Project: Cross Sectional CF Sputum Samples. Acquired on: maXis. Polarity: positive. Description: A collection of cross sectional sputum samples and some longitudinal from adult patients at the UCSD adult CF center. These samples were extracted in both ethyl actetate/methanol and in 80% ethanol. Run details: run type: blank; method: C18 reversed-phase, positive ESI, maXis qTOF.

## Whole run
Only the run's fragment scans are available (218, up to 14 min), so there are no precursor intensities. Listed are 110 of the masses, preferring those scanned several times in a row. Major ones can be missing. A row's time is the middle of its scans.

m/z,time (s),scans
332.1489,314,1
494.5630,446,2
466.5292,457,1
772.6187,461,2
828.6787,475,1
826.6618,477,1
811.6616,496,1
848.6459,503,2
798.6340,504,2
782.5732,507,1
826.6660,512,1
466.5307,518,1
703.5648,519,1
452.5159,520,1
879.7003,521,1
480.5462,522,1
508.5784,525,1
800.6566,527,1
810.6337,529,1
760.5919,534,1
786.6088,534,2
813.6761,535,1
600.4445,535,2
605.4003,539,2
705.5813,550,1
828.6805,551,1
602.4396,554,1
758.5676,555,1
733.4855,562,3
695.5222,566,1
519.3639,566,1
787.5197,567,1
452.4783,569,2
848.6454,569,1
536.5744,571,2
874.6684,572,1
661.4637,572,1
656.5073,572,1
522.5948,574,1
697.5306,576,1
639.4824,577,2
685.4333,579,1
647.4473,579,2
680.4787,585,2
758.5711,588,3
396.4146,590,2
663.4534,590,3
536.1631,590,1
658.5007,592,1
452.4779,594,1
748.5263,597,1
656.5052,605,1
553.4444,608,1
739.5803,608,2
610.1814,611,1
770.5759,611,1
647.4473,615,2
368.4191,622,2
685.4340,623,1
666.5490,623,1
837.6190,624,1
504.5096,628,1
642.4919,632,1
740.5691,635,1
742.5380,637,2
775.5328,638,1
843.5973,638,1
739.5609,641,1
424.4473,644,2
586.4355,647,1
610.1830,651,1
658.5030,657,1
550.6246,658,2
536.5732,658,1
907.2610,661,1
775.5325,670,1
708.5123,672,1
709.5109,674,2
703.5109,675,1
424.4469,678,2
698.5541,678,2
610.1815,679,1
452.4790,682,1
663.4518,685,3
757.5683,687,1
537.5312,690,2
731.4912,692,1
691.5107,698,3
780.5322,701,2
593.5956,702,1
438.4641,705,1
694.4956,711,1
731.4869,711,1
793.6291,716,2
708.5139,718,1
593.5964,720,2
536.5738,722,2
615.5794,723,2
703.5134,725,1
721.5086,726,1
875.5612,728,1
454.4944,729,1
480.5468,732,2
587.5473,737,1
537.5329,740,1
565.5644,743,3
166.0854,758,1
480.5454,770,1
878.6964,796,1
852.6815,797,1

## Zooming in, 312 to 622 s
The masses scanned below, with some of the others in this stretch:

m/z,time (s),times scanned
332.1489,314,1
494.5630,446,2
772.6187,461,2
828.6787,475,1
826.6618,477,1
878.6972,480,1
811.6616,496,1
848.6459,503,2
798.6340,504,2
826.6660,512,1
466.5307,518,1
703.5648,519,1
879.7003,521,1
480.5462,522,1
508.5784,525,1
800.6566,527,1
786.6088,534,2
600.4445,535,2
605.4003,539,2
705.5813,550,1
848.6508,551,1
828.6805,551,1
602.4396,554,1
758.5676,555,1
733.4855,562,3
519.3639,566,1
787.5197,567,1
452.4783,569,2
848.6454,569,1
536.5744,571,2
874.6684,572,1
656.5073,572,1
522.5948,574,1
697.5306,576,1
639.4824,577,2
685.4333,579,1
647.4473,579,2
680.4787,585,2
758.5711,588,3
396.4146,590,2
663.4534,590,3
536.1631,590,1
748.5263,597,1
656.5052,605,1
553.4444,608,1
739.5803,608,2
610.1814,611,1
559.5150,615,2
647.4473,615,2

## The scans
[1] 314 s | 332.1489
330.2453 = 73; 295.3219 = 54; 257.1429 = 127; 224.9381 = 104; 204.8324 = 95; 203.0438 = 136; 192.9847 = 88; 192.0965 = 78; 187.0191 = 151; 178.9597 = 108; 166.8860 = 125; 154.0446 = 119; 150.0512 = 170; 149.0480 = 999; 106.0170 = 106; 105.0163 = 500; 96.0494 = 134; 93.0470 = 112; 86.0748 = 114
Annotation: Ion formula probably C18H22NO5+. Some main peaks are unassigned, so the spectrum may be mixed.

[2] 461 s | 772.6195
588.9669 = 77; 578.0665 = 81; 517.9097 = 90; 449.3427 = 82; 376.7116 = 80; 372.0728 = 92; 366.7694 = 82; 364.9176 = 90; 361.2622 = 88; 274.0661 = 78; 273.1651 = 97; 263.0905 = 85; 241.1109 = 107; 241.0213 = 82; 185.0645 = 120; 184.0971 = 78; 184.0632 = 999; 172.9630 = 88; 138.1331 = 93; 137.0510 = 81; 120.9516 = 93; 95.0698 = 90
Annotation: Ion formula probably C44H87NO7P+. This scan alone may not settle the call.

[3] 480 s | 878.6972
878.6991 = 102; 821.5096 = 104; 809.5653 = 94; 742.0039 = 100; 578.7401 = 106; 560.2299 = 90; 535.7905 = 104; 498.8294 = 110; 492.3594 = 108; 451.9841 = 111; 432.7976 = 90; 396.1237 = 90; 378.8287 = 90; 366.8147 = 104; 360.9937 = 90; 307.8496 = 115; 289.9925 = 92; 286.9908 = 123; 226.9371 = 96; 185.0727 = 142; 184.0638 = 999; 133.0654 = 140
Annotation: A weak lead: PC O-44:5, C52H96NO7P, [M+H]+. This scan alone may not settle the call. Estimated probability 0.66.
Fragment ions:
  m/z 878.6991 C52H97NO7P+ (precursor)
  m/z 492.3594 C29H51NO3P+
  m/z 133.0654 C9H9O+

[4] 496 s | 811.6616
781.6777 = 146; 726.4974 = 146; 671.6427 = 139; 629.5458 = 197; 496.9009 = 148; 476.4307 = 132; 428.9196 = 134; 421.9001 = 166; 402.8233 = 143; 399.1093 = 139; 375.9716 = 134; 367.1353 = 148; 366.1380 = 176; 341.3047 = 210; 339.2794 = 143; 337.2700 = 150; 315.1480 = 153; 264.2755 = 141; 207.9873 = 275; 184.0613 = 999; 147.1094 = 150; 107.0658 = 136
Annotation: Ion formula probably C47H92N2O6P+. This scan alone may not settle the call.

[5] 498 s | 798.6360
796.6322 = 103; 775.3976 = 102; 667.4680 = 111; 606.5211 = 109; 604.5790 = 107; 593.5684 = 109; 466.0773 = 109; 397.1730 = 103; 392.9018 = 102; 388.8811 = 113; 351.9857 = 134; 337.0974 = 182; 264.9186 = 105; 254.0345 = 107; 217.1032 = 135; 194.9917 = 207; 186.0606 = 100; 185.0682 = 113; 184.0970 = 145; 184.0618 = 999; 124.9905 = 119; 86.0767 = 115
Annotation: Ion formula probably C46H89NO7P+. This scan alone may not settle the call.

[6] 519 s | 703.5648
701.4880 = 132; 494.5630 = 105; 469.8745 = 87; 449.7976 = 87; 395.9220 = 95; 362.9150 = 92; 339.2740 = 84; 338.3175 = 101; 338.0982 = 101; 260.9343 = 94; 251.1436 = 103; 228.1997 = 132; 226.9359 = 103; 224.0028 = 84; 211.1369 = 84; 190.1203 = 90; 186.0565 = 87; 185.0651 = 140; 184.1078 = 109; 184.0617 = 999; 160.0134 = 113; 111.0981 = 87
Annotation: Ion formula probably C40H80O7P+. This ion alone may not settle the call. Some main peaks are unassigned, so the spectrum may be mixed.

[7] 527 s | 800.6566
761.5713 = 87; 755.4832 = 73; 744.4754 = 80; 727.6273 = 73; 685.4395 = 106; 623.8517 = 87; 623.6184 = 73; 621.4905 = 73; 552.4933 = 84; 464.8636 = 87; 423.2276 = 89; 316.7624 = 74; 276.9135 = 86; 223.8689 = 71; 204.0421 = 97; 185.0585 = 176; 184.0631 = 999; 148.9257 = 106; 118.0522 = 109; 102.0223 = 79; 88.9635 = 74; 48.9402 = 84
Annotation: Ion formula probably C46H91NO7P+. This scan alone may not settle the call.

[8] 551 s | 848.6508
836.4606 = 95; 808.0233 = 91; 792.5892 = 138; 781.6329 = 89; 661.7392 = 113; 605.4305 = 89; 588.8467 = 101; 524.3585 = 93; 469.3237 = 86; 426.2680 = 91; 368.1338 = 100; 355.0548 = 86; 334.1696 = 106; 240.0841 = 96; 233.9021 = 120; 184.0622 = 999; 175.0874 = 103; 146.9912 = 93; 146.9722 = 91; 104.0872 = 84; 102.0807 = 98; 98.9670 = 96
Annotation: Ion formula probably C50H91NO7P+. This scan alone may not settle the call.

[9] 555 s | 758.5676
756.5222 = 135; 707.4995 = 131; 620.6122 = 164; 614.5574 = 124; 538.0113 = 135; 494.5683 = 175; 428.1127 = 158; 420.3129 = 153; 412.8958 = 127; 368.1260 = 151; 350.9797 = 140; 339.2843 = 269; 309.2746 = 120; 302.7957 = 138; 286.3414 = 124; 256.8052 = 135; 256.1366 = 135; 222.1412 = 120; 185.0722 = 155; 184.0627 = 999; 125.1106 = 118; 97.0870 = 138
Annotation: Ion formula probably C42H81NO8P+. Some main peaks are unassigned, so the spectrum may be mixed.

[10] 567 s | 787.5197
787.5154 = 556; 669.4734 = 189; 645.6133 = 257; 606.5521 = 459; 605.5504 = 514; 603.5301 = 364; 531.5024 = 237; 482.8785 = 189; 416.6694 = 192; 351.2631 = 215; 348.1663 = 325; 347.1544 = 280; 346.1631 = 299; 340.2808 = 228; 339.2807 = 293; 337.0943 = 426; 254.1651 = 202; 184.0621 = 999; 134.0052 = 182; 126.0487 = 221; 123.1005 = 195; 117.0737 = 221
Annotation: Ion formula probably C44H77NaO8P+. This ion alone may not settle the call.

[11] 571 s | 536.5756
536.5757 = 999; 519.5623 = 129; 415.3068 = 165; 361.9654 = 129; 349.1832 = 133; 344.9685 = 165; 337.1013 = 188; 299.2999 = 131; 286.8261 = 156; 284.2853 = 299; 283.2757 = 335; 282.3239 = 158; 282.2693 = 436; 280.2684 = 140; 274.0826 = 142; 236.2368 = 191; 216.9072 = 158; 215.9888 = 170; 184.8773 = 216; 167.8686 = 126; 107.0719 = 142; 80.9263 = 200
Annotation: Ion formula probably C36H74NO+. This scan alone may not settle the call. Some main peaks are unassigned, so the spectrum may be mixed.

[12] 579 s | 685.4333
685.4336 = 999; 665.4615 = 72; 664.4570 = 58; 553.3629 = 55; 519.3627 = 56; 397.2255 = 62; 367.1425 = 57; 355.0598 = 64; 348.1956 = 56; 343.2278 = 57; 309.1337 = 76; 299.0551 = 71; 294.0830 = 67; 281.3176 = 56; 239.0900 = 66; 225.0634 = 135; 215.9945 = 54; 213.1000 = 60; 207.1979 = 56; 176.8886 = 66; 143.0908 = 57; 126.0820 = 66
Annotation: Ion formula probably C42H63NaO4P+. This ion alone may not settle the call.

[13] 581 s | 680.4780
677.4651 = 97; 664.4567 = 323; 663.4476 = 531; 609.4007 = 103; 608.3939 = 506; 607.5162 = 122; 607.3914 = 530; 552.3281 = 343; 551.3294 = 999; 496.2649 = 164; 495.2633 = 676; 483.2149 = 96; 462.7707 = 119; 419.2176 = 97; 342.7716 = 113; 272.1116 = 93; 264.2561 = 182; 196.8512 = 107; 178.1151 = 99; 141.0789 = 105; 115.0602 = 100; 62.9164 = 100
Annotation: Ion formula probably C42H67NO4P+. This scan alone may not settle the call.

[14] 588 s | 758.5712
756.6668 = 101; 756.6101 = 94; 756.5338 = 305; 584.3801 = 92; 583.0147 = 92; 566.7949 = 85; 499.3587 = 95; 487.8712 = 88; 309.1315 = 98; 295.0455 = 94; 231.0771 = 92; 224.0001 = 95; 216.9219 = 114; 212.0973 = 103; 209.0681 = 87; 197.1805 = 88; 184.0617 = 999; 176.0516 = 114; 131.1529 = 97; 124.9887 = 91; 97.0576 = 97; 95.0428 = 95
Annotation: A weak lead: PC 34:2, C42H80NO8P, [M+H]+. This scan alone may not settle the call. Estimated probability 0.51.
Fragment ions:
  m/z 231.0771 C10H16O4P+
  m/z 184.0617 C8H10NO4+

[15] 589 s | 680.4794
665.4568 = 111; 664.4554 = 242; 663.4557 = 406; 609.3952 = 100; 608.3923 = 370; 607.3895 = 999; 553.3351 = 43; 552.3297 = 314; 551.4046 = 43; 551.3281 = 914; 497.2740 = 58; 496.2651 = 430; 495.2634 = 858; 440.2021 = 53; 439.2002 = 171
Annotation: [M+NH4]+ of C42H63O4P, probably Tris(2,4-di-tert-butylphenyl)phosphate, CC(C)(C)c1ccc(OP(=O)(Oc2ccc(C(C)(C)C)cc2C(C)(C)C)Oc2ccc(C(C)(C)C)cc2C(C)(C)C)c(C(C)(C)C)c1. Estimated probability 0.79. Class: Organic phosphoric acids and derivatives.
Fragment ions:
  m/z 663.4557 C42H64O4P+
  m/z 607.3895 C38H56O4P+
  m/z 551.3281 C34H48O4P+
  m/z 495.2634 C30H40O4P+
  m/z 439.2002 C26H32O4P+
Structure candidates for C42H63O4P [M+NH4]+, most likely first:
  Tris(2,4-di-tert-butylphenyl)phosphate, CC(C)(C)c1ccc(OP(=O)(Oc2ccc(C(C)(C)C)cc2C(C)(C)C)Oc2ccc(C(C)(C)C)cc2C(C)(C)C)c(C(C)(C)C)c1 0.79
  not listed 0.21

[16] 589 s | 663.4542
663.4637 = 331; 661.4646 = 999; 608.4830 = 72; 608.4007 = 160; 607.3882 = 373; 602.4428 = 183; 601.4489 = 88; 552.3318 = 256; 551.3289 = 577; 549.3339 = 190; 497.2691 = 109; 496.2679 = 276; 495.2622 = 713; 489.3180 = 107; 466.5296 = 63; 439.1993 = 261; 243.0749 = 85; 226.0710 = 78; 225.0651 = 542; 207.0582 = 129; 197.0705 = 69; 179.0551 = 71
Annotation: The ion is C42H64O4P+.

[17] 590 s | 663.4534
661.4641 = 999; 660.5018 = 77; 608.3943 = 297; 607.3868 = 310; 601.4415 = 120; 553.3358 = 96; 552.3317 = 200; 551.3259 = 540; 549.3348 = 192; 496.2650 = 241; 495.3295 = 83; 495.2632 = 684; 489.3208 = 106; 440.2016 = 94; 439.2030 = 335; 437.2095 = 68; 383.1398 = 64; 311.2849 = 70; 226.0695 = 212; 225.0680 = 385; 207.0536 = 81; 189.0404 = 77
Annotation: The ion is C42H64O4P+. Estimated probability 0.99. Class: Organic phosphoric acids and derivatives.
Fragment ions:
  m/z 608.3943 C38H57O4P+•
  m/z 607.3868 C38H56O4P+
  m/z 551.3259 C34H48O4P+
  m/z 495.2632 C30H40O4P+
  m/z 439.2030 C26H32O4P+
  m/z 383.1398 C22H24O4P+
  m/z 225.0680 C11H14O3P+

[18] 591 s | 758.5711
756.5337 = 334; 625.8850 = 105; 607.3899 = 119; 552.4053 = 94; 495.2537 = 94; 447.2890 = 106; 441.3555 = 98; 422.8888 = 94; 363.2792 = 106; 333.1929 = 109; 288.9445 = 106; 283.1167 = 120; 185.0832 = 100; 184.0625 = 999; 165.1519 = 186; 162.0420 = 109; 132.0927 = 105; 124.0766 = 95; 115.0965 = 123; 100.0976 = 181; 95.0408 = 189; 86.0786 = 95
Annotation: Ion formula probably C42H81NO8P+. This scan alone may not settle the call. Some main peaks are unassigned, so the spectrum may be mixed.

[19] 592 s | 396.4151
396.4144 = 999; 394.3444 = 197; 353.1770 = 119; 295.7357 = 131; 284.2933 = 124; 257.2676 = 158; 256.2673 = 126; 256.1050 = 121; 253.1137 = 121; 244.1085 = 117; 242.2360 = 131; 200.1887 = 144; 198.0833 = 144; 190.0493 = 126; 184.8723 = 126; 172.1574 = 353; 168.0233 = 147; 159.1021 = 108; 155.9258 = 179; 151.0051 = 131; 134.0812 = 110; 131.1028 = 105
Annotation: By mass alone: 159.1021 C8H15O3+, 134.0812 C5H12NO3+.

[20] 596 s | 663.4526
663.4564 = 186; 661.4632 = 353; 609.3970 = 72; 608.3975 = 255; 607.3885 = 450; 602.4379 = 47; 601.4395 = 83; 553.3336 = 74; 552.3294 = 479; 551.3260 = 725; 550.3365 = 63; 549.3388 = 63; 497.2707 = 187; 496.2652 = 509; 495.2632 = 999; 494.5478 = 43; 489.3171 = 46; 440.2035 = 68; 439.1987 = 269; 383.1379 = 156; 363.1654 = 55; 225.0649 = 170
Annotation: [M+H]+ of C42H63O4P, probably Tris(2,4-di-tert-butylphenyl)phosphate, CC(C)(C)c1ccc(OP(=O)(Oc2ccc(C(C)(C)C)cc2C(C)(C)C)Oc2ccc(C(C)(C)C)cc2C(C)(C)C)c(C(C)(C)C)c1. Estimated probability 0.81. Class: Organic phosphoric acids and derivatives.
Fragment ions:
  m/z 663.4564 C42H64O4P+ (precursor)
  m/z 608.3975 C38H57O4P+•
  m/z 607.3885 C38H56O4P+
  m/z 551.3260 C34H48O4P+
  m/z 495.2632 C30H40O4P+
  m/z 383.1379 C22H24O4P+
Structure candidates for C42H63O4P [M+H]+, most likely first:
  Tris(2,4-di-tert-butylphenyl)phosphate, CC(C)(C)c1ccc(OP(=O)(Oc2ccc(C(C)(C)C)cc2C(C)(C)C)Oc2ccc(C(C)(C)C)cc2C(C)(C)C)c(C(C)(C)C)c1 0.81
  not listed 0.19

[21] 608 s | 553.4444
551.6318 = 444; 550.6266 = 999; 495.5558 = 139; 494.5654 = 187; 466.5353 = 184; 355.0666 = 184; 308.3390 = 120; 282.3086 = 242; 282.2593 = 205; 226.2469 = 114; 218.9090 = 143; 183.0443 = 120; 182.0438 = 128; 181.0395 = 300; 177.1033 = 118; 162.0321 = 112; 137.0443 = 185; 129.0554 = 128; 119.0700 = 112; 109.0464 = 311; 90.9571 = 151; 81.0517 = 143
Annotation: By mass alone: 129.0554 C6H9O3+, 119.0700 C5H11O3+.

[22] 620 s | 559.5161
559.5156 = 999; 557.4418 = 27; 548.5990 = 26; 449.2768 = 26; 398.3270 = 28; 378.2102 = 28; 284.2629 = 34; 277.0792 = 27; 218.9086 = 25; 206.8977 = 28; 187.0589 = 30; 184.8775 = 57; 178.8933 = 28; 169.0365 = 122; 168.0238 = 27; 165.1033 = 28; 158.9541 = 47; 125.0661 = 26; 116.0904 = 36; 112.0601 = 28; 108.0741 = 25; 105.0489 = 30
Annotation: Ion formula probably C34H68N2NaO2+. This ion alone may not settle the call.

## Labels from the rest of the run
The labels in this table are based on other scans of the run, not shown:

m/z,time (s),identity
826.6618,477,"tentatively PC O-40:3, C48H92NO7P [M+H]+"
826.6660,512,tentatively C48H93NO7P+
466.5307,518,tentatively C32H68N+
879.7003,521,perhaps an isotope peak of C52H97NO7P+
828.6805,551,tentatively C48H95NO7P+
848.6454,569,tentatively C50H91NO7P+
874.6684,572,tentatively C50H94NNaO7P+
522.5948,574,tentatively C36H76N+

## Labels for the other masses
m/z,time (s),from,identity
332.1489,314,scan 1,tentatively C18H22NO5+ (the spectrum may be mixed)
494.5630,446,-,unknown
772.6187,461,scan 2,tentatively C44H87NO7P+
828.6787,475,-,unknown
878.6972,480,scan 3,"tentatively PC O-44:5, C52H96NO7P [M+H]+"
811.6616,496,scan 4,tentatively C47H92N2O6P+
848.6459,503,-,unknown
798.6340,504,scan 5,tentatively C46H89NO7P+
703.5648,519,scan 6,tentatively C40H80O7P+ (the spectrum may be mixed)
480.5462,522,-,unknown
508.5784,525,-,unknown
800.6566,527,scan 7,tentatively C46H91NO7P+
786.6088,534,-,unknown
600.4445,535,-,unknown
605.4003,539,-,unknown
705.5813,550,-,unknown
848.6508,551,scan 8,tentatively C50H91NO7P+
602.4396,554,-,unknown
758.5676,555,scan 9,tentatively C42H81NO8P+ (the spectrum may be mixed)
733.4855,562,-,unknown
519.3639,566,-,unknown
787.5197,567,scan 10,tentatively C44H77NaO8P+
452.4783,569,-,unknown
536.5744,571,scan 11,tentatively C36H74NO+ (the spectrum may be mixed)
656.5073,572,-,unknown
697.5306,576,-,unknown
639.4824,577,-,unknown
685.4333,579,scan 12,tentatively C42H63NaO4P+
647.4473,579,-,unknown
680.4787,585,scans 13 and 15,"likely Tris(2,4-di-tert-butylphenyl)phosphate, C42H63O4P [M+NH4]+, usually a lab contaminant"
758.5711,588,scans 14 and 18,"tentatively PC 34:2, C42H80NO8P [M+H]+"
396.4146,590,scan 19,unknown
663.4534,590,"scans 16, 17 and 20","likely Tris(2,4-di-tert-butylphenyl)phosphate, C42H63O4P [M+H]+, usually a lab contaminant"
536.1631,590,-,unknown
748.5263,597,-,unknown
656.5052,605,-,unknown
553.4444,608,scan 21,unknown
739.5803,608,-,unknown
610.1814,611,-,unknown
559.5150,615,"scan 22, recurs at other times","tentatively C34H68N2NaO2+ (perhaps background, or a peak's tail)"
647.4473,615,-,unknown